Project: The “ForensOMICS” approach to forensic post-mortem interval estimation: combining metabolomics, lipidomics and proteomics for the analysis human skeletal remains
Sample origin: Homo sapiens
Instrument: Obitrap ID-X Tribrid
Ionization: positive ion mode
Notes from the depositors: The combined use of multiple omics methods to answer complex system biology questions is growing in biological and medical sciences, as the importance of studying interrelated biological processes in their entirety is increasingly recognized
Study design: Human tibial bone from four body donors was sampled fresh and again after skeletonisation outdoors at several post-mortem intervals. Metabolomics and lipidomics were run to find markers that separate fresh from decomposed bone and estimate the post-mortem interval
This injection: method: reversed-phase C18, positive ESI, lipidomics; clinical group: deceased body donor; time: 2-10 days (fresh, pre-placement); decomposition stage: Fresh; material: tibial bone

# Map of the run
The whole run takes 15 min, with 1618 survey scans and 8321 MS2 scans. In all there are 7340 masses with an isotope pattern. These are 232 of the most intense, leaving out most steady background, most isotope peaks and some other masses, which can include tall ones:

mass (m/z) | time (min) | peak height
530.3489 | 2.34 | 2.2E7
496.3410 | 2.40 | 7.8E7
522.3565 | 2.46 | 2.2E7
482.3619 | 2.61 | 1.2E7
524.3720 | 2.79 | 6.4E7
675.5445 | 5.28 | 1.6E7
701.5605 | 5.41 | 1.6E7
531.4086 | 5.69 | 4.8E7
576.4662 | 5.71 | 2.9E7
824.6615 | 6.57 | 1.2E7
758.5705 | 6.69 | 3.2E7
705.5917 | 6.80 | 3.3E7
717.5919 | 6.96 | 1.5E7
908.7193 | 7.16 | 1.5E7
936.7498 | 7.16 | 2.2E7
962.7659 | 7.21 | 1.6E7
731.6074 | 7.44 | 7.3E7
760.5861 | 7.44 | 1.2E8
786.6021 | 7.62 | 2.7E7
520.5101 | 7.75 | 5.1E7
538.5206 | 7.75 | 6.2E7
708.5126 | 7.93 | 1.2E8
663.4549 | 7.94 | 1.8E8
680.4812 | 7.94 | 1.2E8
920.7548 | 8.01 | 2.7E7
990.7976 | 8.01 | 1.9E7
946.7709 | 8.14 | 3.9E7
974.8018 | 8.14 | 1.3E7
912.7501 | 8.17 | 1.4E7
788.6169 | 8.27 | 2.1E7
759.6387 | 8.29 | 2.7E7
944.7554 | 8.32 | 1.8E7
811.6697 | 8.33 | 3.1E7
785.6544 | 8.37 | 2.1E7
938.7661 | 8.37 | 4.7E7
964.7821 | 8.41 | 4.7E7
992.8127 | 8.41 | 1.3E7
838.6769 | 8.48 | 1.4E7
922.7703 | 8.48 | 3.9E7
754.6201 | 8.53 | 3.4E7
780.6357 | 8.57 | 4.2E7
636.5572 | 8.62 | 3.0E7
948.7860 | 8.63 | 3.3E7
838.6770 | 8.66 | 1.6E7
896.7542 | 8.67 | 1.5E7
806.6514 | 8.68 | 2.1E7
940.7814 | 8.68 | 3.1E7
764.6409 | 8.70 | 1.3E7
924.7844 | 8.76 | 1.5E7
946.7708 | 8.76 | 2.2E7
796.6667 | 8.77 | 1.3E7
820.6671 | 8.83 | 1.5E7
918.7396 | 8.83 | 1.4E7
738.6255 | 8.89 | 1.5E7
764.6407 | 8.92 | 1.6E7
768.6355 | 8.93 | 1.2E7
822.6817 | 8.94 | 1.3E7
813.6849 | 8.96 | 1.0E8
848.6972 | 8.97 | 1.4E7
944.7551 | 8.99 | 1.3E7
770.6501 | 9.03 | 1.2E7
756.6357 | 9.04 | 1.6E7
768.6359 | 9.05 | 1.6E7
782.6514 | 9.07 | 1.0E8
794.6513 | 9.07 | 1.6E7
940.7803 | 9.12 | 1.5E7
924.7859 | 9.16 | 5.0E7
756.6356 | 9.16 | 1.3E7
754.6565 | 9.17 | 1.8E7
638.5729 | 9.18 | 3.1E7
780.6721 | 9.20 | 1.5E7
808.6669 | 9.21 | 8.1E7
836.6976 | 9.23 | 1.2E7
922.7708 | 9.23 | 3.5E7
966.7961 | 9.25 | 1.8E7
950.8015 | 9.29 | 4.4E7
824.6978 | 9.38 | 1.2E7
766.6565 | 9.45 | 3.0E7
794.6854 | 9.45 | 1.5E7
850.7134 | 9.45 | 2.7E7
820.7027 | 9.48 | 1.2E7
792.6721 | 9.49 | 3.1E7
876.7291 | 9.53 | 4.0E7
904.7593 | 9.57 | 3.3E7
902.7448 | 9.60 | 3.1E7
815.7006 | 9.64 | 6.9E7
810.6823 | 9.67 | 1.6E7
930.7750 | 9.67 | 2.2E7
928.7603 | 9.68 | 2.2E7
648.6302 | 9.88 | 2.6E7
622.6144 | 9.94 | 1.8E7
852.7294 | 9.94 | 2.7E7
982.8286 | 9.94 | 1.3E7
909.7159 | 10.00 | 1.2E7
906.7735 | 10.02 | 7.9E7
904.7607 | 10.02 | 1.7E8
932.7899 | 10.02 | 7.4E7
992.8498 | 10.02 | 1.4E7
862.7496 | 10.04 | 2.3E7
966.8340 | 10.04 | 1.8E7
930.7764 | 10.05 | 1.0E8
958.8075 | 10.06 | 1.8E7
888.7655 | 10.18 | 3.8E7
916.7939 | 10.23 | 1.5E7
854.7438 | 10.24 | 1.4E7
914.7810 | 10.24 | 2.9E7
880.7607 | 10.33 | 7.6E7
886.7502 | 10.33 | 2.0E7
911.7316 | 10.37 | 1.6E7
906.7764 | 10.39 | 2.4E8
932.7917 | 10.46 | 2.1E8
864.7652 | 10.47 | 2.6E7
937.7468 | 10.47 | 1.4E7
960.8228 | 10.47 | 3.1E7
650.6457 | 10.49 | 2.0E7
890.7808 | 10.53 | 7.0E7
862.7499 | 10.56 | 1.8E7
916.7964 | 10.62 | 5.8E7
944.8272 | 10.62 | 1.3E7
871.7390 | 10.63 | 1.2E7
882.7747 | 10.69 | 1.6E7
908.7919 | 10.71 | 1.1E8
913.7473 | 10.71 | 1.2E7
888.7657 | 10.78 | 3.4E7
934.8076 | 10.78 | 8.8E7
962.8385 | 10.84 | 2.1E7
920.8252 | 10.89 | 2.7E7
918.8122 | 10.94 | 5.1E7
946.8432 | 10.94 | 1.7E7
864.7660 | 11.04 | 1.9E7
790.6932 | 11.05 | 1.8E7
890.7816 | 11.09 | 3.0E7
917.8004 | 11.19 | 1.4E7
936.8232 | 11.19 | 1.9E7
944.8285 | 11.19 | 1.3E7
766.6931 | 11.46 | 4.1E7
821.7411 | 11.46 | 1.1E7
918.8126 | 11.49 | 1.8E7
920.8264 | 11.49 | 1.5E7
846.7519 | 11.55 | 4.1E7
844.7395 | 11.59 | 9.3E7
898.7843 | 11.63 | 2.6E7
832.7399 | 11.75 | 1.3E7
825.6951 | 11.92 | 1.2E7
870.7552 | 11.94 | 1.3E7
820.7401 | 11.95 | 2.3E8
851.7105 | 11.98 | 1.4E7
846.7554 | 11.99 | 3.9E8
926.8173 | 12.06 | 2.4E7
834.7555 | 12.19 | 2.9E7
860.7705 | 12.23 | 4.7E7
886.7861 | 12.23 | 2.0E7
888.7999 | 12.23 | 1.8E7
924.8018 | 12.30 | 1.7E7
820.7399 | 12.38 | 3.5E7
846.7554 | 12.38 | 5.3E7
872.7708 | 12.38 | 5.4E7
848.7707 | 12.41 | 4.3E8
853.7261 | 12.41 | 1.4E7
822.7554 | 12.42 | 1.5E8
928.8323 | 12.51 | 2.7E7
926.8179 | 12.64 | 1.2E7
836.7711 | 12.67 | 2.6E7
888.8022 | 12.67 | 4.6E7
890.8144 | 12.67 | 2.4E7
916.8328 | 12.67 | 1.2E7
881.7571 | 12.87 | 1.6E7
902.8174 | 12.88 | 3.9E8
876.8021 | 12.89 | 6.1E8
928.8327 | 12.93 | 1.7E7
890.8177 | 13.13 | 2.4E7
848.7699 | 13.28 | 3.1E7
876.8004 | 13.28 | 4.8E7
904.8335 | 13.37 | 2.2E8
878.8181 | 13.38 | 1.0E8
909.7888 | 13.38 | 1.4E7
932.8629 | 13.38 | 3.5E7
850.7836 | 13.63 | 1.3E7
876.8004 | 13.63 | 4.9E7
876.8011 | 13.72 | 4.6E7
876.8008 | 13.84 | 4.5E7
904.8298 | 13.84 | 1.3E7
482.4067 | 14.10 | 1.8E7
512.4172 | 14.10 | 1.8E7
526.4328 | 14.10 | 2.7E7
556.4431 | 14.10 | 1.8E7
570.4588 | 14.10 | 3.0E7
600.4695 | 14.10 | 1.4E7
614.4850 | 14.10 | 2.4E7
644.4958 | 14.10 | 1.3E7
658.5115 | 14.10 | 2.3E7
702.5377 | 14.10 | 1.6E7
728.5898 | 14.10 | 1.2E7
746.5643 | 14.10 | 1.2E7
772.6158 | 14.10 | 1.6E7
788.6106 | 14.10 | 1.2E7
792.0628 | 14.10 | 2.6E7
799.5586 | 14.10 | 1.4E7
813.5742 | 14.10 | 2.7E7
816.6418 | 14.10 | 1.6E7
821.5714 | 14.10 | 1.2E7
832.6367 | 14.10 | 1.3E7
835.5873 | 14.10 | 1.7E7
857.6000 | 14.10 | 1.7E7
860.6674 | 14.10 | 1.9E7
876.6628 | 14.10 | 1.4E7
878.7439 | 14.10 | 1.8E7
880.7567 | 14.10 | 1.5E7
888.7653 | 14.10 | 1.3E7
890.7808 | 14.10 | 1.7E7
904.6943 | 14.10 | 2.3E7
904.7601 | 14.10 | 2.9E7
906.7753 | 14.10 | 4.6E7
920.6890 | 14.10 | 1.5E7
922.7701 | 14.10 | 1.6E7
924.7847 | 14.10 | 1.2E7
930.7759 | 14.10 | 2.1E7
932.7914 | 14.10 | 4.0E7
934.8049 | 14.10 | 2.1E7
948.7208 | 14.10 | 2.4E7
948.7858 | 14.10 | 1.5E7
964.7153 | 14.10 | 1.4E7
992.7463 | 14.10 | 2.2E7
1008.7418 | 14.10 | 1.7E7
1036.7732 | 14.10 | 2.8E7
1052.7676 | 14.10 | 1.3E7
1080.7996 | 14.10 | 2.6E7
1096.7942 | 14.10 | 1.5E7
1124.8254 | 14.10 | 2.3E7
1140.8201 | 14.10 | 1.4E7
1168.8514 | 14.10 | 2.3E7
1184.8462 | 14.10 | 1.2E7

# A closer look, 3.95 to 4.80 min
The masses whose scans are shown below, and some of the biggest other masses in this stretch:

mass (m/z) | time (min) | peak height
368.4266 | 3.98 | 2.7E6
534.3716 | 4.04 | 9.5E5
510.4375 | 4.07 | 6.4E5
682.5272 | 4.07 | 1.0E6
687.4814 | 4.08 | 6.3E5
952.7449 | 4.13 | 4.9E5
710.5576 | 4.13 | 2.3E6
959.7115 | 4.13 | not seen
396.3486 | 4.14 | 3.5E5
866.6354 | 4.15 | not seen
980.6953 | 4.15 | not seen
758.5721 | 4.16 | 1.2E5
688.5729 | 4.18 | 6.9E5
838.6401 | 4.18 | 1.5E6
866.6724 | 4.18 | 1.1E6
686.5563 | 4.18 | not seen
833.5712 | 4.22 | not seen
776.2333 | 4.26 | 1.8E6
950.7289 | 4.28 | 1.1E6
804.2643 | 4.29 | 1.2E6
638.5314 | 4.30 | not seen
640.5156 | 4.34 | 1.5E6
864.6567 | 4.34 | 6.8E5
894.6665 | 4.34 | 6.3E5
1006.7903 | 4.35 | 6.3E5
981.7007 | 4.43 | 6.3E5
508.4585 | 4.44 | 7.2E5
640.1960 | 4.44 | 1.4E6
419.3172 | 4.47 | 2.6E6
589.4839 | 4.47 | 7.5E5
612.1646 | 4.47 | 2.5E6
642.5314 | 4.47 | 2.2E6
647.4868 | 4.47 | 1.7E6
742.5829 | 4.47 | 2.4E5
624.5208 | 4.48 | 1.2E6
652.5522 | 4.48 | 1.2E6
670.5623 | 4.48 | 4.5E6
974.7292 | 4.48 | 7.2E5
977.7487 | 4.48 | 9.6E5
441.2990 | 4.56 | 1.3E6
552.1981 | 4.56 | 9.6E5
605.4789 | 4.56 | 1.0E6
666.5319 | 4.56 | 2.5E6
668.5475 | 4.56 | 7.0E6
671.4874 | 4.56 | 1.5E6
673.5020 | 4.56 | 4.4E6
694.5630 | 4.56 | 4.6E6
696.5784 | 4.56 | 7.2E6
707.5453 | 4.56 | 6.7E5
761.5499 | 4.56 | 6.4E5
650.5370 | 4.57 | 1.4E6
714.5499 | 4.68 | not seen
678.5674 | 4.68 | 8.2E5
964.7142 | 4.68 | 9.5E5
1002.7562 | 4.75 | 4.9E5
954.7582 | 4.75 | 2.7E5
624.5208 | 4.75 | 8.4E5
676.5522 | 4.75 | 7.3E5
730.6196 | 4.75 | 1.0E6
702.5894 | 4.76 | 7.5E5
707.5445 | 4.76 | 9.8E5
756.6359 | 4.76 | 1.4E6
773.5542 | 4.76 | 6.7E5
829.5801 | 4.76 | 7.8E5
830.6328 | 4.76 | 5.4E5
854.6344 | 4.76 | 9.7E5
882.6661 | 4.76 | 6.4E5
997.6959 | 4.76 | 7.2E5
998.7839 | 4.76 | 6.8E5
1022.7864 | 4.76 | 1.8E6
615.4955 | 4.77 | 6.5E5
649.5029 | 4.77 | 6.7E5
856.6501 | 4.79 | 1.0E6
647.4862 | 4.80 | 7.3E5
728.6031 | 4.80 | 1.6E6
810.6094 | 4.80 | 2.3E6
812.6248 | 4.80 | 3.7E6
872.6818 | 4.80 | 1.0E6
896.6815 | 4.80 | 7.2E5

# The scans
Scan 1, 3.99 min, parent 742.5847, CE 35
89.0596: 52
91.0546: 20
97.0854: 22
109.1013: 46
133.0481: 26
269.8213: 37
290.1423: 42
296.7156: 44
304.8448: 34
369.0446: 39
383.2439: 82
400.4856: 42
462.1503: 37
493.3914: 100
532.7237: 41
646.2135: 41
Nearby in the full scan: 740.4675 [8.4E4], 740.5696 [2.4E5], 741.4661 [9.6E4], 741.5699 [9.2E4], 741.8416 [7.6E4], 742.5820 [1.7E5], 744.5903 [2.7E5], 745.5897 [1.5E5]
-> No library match. Formula: undetermined. By mass alone: 109.1013 C8H13+, 91.0546 C7H7+, 89.0596 C4H9O2+. Commonly read as 91.0546 (benzyl or tropylium), 89.0596 (polyethylene glycol unit), though other structures fit.

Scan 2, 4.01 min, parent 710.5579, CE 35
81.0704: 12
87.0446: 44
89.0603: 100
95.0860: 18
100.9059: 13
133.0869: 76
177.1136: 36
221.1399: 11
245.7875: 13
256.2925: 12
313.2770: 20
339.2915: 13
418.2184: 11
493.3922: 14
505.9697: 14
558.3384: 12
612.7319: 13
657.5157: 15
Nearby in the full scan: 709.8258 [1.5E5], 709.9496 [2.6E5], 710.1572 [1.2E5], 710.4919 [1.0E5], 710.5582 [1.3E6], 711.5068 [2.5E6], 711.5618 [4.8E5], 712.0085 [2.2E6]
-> Best ion formula, uncertain: C41H76NO8+. A better scan would help confirm this.

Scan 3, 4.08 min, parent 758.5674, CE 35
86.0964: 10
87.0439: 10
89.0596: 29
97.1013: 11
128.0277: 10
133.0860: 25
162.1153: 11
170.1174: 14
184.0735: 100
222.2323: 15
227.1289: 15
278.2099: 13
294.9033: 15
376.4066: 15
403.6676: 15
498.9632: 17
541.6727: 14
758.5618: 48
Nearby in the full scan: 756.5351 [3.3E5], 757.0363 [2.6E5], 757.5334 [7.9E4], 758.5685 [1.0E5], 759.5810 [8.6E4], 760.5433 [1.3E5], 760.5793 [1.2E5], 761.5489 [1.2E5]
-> Lipid: PC 34:2 (C42H80NO8P, [M+H]+).
Assigned peaks:
m/z 86.0964 C5H12N+
m/z 87.0439 C4H7O2+
m/z 97.1013 C7H13+
m/z 170.1174 C9H16NO2+
m/z 184.0735 C5H15NO4P+
m/z 758.5618 precursor

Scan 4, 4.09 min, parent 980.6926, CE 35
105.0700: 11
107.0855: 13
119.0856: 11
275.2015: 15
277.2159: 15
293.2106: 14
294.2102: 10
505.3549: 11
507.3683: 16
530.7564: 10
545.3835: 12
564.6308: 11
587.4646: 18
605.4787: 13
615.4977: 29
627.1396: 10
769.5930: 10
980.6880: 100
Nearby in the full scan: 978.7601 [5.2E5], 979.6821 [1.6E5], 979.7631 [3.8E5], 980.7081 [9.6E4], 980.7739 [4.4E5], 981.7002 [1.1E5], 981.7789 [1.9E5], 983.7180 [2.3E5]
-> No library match. Formula: undetermined. By mass alone: 119.0856 C9H11+, 107.0855 C8H11+, 105.0700 C8H9+.

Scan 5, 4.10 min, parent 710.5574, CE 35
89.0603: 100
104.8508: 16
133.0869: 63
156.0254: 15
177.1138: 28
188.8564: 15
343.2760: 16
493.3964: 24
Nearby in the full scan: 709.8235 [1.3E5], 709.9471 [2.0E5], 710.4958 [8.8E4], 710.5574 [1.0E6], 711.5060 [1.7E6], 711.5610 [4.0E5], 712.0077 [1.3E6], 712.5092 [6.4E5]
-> Best ion formula, uncertain: C41H76NO8+. A better scan would help confirm this. Estimated probability 0.76.

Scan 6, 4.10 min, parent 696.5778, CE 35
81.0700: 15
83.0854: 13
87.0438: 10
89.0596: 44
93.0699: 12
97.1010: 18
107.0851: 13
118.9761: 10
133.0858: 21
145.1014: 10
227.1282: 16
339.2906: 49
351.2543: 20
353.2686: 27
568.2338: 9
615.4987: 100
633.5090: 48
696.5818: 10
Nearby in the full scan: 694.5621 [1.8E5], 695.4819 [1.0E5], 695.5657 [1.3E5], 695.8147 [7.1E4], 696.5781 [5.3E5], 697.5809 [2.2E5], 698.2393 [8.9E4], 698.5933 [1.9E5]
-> Ion C41H78NO7+, likely [M+NH4]+ of C41H74O7; structure open. Estimated probability 0.79.
Assigned peaks:
m/z 81.0700 C6H9+
m/z 83.0854 C6H11+
m/z 87.0438 C4H7O2+
m/z 93.0699 C7H9+
m/z 97.1010 C7H13+
m/z 107.0851 C8H11+
m/z 145.1014 C11H13+
m/z 227.1282 C12H19O4+
m/z 339.2906 C21H39O3+
m/z 351.2543 C21H35O4+
m/z 353.2686 C21H37O4+
m/z 615.4987 C39H67O5+
m/z 633.5090 C39H69O6+
m/z 696.5818 precursor

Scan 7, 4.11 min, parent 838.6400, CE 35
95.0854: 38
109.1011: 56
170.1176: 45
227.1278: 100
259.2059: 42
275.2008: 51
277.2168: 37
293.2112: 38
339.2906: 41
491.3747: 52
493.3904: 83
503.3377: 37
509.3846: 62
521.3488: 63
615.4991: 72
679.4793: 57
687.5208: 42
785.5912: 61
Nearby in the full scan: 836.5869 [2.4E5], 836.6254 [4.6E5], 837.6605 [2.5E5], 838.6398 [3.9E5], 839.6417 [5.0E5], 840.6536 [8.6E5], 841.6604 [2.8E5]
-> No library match. Formula: undetermined. By mass alone: 170.1176 C9H16NO2+, 109.1011 C8H13+, 95.0854 C7H11+.

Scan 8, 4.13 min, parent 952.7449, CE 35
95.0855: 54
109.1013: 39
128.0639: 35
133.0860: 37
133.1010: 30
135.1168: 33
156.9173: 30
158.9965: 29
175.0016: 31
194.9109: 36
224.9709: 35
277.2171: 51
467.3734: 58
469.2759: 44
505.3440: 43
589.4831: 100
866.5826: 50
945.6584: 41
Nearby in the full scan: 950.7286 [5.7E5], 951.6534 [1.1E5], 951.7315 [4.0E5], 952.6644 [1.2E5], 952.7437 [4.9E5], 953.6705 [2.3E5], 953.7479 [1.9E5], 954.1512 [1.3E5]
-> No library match. Formula: undetermined. By mass alone: 109.1013 C8H13+, 95.0855 C7H11+.

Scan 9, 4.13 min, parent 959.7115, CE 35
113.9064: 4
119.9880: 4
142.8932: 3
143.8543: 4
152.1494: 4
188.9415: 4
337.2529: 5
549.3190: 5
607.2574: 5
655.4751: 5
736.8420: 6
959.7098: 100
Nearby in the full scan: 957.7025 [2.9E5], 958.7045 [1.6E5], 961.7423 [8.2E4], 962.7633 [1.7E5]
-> Best ion formula, uncertain: C62H96NaO6+. Another ion of the same compound would help confirm this.

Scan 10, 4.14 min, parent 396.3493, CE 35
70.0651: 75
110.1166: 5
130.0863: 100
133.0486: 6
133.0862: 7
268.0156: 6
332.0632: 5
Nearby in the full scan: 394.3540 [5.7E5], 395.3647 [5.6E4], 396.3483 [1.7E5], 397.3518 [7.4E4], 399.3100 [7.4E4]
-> Best ion formula, uncertain: C24H46NO3+. A better scan would help confirm this. Estimated probability 0.70.
Candidates for C24H45NO3 [M+H]+, with the chance of each:
0.10 CCCCCCCCCCCCCCOC(=O)C1CCCN1C(=O)CCCC
0.90 other
Assigned peaks:
m/z 70.0651 C4H8N+
m/z 130.0863 C6H12NO2+

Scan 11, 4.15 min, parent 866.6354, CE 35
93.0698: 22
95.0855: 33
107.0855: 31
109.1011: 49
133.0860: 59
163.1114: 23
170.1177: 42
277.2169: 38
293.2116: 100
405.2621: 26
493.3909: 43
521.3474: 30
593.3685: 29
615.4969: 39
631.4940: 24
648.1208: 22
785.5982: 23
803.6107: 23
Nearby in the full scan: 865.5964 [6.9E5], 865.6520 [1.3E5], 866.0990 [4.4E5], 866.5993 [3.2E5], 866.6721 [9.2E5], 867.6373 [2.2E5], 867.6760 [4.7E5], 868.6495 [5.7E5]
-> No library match. Formula: undetermined. By mass alone: 170.1177 C9H16NO2+, 109.1011 C8H13+, 107.0855 C8H11+, 95.0855 C7H11+, 93.0698 C7H9+.

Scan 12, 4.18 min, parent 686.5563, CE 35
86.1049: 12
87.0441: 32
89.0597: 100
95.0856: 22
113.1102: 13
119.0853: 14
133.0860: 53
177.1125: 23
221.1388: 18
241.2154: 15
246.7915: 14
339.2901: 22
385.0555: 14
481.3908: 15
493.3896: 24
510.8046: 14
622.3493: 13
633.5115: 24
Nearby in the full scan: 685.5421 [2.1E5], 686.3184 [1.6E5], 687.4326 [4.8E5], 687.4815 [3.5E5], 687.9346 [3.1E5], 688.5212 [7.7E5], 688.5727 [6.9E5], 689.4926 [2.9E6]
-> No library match. Formula: undetermined. By mass alone: 119.0853 C9H11+, 95.0856 C7H11+, 89.0597 C4H9O2+, 87.0441 C4H7O2+. Commonly read as 89.0597 (polyethylene glycol unit), though other structures fit.

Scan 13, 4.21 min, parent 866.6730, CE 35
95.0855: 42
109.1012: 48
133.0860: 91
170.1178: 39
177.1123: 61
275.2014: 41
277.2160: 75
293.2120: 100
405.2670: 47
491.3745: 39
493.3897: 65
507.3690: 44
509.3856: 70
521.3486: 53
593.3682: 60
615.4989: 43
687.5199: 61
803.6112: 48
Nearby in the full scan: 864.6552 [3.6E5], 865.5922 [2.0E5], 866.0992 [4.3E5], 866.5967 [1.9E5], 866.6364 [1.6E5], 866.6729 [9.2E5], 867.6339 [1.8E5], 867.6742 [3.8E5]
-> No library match. Formula: undetermined. By mass alone: 170.1178 C9H16NO2+, 109.1012 C8H13+, 95.0855 C7H11+.

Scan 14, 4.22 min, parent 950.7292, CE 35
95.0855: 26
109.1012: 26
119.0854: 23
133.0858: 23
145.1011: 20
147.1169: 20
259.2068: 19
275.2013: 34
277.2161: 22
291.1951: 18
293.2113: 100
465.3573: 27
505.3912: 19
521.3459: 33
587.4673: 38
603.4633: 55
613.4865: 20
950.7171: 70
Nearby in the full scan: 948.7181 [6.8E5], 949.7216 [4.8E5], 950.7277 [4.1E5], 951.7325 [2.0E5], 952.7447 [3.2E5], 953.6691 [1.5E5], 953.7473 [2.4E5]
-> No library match. Formula: undetermined. By mass alone: 147.1169 C11H15+, 145.1011 C11H13+, 119.0854 C9H11+, 109.1012 C8H13+, 95.0855 C7H11+.

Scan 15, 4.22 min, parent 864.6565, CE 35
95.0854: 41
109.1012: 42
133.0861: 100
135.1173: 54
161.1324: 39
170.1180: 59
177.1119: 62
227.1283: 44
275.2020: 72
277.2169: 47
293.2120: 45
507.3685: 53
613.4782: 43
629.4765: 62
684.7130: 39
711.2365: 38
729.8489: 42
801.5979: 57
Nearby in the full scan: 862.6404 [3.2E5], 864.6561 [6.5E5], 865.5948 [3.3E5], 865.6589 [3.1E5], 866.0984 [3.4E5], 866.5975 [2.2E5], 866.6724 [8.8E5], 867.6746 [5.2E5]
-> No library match. Formula: undetermined. By mass alone: 170.1180 C9H16NO2+, 161.1324 C12H17+, 109.1012 C8H13+, 95.0854 C7H11+.

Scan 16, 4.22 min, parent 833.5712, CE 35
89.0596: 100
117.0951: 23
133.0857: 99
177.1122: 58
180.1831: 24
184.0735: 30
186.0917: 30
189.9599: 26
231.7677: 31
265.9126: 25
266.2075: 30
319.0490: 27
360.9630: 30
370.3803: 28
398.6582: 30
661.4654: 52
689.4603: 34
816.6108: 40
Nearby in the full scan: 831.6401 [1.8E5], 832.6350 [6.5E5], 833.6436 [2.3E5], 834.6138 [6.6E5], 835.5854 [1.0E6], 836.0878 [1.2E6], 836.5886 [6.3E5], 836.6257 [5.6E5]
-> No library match. Formula: undetermined. By mass alone: 89.0596 C4H9O2+. Commonly read as 89.0596 (polyethylene glycol unit), though other structures fit.

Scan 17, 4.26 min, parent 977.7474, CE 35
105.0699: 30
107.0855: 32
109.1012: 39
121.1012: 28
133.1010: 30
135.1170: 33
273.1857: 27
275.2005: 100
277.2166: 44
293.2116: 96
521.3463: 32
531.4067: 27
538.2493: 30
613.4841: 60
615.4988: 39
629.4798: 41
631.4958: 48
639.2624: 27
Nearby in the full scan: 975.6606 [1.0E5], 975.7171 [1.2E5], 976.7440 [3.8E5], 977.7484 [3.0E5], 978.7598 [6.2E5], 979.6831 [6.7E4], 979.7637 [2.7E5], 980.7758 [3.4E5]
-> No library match. Formula: undetermined. By mass alone: 109.1012 C8H13+, 107.0855 C8H11+, 105.0699 C8H9+.

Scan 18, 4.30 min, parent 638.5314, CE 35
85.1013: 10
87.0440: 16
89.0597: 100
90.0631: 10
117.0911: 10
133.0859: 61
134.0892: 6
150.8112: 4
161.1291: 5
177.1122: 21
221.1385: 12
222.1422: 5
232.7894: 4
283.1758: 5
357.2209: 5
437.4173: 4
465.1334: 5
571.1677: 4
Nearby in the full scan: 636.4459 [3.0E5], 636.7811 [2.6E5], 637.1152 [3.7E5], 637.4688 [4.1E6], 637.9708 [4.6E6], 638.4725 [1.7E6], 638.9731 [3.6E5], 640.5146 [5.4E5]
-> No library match. Formula: undetermined. By mass alone: 117.0911 C6H13O2+, 89.0597 C4H9O2+, 87.0440 C4H7O2+, 85.1013 C6H13+. Commonly read as 89.0597 (polyethylene glycol unit), though other structures fit.

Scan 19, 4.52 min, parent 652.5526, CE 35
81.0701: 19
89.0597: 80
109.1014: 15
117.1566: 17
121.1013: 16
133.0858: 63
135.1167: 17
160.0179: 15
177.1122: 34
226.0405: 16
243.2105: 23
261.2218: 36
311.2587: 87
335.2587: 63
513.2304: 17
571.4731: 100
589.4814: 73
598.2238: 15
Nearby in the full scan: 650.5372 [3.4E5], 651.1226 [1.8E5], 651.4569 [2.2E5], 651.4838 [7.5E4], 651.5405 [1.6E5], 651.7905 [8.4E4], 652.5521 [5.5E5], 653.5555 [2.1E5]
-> Best ion formula, uncertain: C39H74NO6+.
Assigned peaks:
m/z 81.0701 C6H9+
m/z 109.1014 C8H13+
m/z 243.2105 C18H27+
m/z 261.2218 C18H29O+
m/z 311.2587 C19H35O3+
m/z 335.2587 C21H35O3+
m/z 571.4731 C37H63O4+
m/z 589.4814 C37H65O5+

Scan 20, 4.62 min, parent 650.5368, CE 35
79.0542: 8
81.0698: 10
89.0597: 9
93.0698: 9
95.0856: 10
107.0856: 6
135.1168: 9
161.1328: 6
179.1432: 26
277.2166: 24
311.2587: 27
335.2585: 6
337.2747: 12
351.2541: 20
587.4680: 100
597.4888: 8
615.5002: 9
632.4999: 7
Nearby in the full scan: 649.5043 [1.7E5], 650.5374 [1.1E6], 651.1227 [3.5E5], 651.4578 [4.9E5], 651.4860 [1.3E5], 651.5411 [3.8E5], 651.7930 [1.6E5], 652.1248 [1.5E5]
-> Ion C39H72NO6+, likely [M+NH4]+ of C39H68O6; structure open. Estimated probability 0.74. Class: Glycerolipids.
Assigned peaks:
m/z 79.0542 C6H7+
m/z 81.0698 C6H9+
m/z 93.0698 C7H9+
m/z 95.0856 C7H11+
m/z 107.0856 C8H11+
m/z 161.1328 C12H17+
m/z 179.1432 C12H19O+
m/z 277.2166 C18H29O2+
m/z 311.2587 C19H35O3+
m/z 335.2585 C21H35O3+
m/z 337.2747 C21H37O3+
m/z 351.2541 C21H35O4+
m/z 587.4680 C37H63O5+
m/z 597.4888 C39H65O4+ (loss of 2 H2O + NH3)
m/z 615.5002 C39H67O5+ (loss of H2O + NH3)

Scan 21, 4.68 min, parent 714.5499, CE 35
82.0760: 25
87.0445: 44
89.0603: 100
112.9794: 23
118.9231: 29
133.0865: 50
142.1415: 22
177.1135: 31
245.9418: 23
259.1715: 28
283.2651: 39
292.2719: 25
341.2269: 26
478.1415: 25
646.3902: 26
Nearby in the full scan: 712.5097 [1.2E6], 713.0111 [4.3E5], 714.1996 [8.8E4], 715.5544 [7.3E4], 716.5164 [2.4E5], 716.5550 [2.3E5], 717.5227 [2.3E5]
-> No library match. Formula: undetermined. By mass alone: 89.0603 C4H9O2+, 87.0445 C4H7O2+. Commonly read as 89.0603 (polyethylene glycol unit), though other structures fit.

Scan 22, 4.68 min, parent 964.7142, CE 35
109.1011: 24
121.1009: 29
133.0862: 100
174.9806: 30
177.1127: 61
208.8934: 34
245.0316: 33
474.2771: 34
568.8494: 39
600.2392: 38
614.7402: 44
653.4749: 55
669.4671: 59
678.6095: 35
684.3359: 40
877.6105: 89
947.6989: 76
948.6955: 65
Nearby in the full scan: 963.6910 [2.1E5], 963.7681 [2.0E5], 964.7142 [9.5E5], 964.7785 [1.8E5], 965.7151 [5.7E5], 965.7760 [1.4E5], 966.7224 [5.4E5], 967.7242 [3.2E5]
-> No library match. Formula: undetermined. By mass alone: 109.1011 C8H13+.

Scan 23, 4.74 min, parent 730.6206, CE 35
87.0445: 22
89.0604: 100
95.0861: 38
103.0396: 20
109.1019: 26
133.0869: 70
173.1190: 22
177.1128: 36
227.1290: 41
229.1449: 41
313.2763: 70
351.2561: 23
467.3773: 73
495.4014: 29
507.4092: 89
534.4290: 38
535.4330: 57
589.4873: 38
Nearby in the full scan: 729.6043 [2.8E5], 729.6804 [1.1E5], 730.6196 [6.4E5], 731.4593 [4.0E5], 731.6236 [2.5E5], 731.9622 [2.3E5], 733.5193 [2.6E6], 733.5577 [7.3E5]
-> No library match. Formula: undetermined. By mass alone: 103.0396 C4H7O3+, 95.0861 C7H11+, 87.0445 C4H7O2+.

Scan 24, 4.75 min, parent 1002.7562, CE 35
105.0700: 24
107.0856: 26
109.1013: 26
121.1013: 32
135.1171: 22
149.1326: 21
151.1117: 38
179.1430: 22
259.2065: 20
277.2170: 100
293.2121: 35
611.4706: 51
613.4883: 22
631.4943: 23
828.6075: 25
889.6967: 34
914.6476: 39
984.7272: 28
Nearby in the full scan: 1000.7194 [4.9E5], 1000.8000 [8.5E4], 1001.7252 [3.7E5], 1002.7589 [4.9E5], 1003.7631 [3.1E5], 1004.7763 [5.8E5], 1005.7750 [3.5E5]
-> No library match. Formula: undetermined. By mass alone: 151.1117 C10H15O+, 149.1326 C11H17+, 109.1013 C8H13+, 107.0856 C8H11+, 105.0700 C8H9+.

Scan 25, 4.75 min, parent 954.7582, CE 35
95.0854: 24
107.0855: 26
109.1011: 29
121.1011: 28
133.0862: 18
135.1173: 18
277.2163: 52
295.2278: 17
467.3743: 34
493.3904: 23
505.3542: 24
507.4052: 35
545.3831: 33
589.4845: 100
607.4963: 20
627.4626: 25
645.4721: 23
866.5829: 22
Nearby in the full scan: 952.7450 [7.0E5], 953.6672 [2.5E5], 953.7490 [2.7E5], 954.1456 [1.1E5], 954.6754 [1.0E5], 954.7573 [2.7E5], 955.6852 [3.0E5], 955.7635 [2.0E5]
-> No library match. Formula: undetermined. By mass alone: 109.1011 C8H13+, 107.0855 C8H11+, 95.0854 C7H11+.

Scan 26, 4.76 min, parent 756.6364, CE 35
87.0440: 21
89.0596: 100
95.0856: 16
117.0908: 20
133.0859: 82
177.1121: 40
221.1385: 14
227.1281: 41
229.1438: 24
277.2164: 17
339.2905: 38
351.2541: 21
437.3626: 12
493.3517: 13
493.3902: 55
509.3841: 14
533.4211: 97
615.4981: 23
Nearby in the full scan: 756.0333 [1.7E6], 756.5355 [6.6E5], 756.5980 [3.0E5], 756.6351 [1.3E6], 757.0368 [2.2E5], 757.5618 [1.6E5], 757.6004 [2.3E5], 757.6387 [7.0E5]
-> Best ion formula, uncertain: C44H86NO8+. A better scan would help confirm this. Estimated probability 0.78. The spectrum may be mixed.
Assigned peaks:
m/z 87.0440 C4H7O2+
m/z 95.0856 C7H11+
m/z 117.0908 C6H13O2+
m/z 227.1281 C12H19O4+
m/z 229.1438 C12H21O4+
m/z 277.2164 C18H29O2+
m/z 339.2905 C21H39O3+
m/z 351.2541 C21H35O4+
m/z 437.3626 C27H49O4+

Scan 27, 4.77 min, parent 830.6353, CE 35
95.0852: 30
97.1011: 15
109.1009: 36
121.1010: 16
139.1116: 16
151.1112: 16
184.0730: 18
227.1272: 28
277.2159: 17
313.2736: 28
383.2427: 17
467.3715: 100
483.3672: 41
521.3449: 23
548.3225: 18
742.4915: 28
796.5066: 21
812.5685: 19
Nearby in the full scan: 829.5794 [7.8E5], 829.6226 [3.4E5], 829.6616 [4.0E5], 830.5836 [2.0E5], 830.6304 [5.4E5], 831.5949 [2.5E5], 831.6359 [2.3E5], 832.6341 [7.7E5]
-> Best ion formula, uncertain: C46H88NO11+. Another ion of the same compound would help confirm this. Estimated probability 0.57.
Assigned peaks:
m/z 95.0852 C7H11+
m/z 97.1011 C7H13+
m/z 109.1009 C8H13+
m/z 139.1116 C9H15O+
m/z 151.1112 C10H15O+
m/z 227.1272 C12H19O4+
m/z 277.2159 C18H29O2+
m/z 313.2736 C19H37O3+
m/z 383.2427 C21H35O6+
m/z 467.3715 C28H51O5+
m/z 483.3672 C28H51O6+

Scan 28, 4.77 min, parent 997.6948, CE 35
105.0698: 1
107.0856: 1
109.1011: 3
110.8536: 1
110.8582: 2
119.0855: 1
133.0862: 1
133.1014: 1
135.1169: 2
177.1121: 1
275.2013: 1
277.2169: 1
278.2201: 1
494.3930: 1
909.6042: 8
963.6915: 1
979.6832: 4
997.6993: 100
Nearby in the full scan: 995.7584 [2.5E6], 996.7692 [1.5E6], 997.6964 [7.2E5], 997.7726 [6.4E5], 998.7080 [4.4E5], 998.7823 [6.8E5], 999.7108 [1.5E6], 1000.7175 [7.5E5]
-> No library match. Formula: undetermined. Losses from the precursor: H2O to 979.6832. By mass alone: 119.0855 C9H11+, 109.1011 C8H13+, 107.0856 C8H11+, 105.0698 C8H9+.

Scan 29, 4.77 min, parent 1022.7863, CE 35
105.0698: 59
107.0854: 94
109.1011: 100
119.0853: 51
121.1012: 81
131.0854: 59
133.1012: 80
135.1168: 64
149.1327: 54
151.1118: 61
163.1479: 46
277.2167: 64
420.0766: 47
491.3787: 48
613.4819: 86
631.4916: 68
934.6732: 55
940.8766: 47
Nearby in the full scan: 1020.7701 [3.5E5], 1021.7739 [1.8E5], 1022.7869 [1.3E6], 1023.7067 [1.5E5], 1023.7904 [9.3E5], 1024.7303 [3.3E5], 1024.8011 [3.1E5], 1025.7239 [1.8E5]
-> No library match. Formula: undetermined. By mass alone: 163.1479 C12H19+, 151.1118 C10H15O+, 149.1327 C11H17+, 131.0854 C10H11+, 119.0853 C9H11+, 109.1011 C8H13+, 107.0854 C8H11+, 105.0698 C8H9+.

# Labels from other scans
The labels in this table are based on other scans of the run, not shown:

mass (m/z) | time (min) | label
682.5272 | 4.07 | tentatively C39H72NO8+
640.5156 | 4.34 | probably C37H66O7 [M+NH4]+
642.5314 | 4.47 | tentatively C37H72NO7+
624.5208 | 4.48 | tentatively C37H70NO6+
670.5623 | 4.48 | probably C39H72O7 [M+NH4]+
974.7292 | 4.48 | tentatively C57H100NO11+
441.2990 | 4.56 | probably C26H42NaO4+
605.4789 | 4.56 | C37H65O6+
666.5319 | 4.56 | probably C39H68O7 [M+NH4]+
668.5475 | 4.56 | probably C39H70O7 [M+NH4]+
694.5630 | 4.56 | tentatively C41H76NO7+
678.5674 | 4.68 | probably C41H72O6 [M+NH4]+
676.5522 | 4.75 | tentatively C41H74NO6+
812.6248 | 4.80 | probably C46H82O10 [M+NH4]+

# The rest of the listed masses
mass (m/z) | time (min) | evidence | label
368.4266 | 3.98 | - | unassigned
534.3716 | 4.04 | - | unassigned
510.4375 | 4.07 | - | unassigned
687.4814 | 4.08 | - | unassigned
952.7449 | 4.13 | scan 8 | unassigned
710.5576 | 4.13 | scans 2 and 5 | tentatively C41H76NO8+
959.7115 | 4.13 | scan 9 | tentatively C62H96NaO6+ (not in the survey scan, so doubtful)
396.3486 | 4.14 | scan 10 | tentatively C24H46NO3+
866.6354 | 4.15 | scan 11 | unassigned
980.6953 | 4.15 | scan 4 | unassigned
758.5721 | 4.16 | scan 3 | PC 34:2, C42H80NO8P [M+H]+
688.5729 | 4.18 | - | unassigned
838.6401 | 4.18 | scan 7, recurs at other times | unassigned (perhaps background, or a peak's tail)
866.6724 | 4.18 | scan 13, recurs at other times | unassigned (perhaps background, or a peak's tail)
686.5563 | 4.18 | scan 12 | unassigned
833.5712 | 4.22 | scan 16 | unassigned
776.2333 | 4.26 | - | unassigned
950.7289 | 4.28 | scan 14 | unassigned
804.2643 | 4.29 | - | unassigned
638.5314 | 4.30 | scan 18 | unassigned
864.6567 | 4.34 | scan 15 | unassigned
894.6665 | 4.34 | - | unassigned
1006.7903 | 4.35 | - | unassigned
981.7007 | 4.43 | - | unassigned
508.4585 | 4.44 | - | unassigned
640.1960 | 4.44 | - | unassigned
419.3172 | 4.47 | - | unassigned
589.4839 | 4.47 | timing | probably [M+H-2H2O]+ of the molecule that gives 642.5314 (tentatively C37H68O7)
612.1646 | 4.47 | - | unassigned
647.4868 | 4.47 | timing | probably [M+Na]+ of the molecule that gives 642.5314 (tentatively C37H68O7)
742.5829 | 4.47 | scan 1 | unassigned
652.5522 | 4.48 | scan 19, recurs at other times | tentatively C39H74NO6+ (perhaps background, or a peak's tail)
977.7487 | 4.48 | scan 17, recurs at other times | unassigned (perhaps background, or a peak's tail)
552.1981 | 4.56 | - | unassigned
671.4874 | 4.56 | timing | probably [M+Na]+ of the molecule that gives 666.5319 (C39H68O7)
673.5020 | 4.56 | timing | probably [M+Na]+ of the molecule that gives 668.5475 (C39H70O7)
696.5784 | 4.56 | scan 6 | probably C41H74O7 [M+NH4]+
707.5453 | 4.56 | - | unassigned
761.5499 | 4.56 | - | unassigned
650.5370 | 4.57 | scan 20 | probably C39H68O6 [M+NH4]+
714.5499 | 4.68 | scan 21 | unassigned
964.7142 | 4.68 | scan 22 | unassigned
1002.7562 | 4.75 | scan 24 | unassigned
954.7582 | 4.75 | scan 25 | unassigned
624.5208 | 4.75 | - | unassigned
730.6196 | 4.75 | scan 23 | unassigned
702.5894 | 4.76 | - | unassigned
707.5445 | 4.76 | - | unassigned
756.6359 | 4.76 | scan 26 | tentatively C44H86NO8+ (the spectrum may be mixed)
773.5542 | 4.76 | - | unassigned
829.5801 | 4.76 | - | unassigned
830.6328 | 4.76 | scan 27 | tentatively C46H88NO11+
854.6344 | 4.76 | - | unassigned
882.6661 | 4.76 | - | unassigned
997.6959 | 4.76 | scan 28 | unassigned
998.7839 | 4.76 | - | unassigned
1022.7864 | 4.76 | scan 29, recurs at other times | unassigned (perhaps background, or a peak's tail)
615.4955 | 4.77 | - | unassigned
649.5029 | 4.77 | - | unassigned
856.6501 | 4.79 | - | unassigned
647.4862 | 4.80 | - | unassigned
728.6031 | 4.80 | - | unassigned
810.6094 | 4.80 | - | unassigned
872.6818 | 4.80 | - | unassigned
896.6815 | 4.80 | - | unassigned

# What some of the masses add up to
- At 4.47 min, 3 masses probably come from one molecule, C37H68O7: 642.5314 [M+NH4]+, 647.4868 [M+Na]+ and 589.4839 [M+H-2H2O]+.
- At 4.56 min, 2 masses probably come from one molecule, C39H70O7: 668.5475 [M+NH4]+ and 673.5020 [M+Na]+.
- At 4.56 min, 2 masses probably come from one molecule, C39H68O7: 666.5319 [M+NH4]+ and 671.4874 [M+Na]+.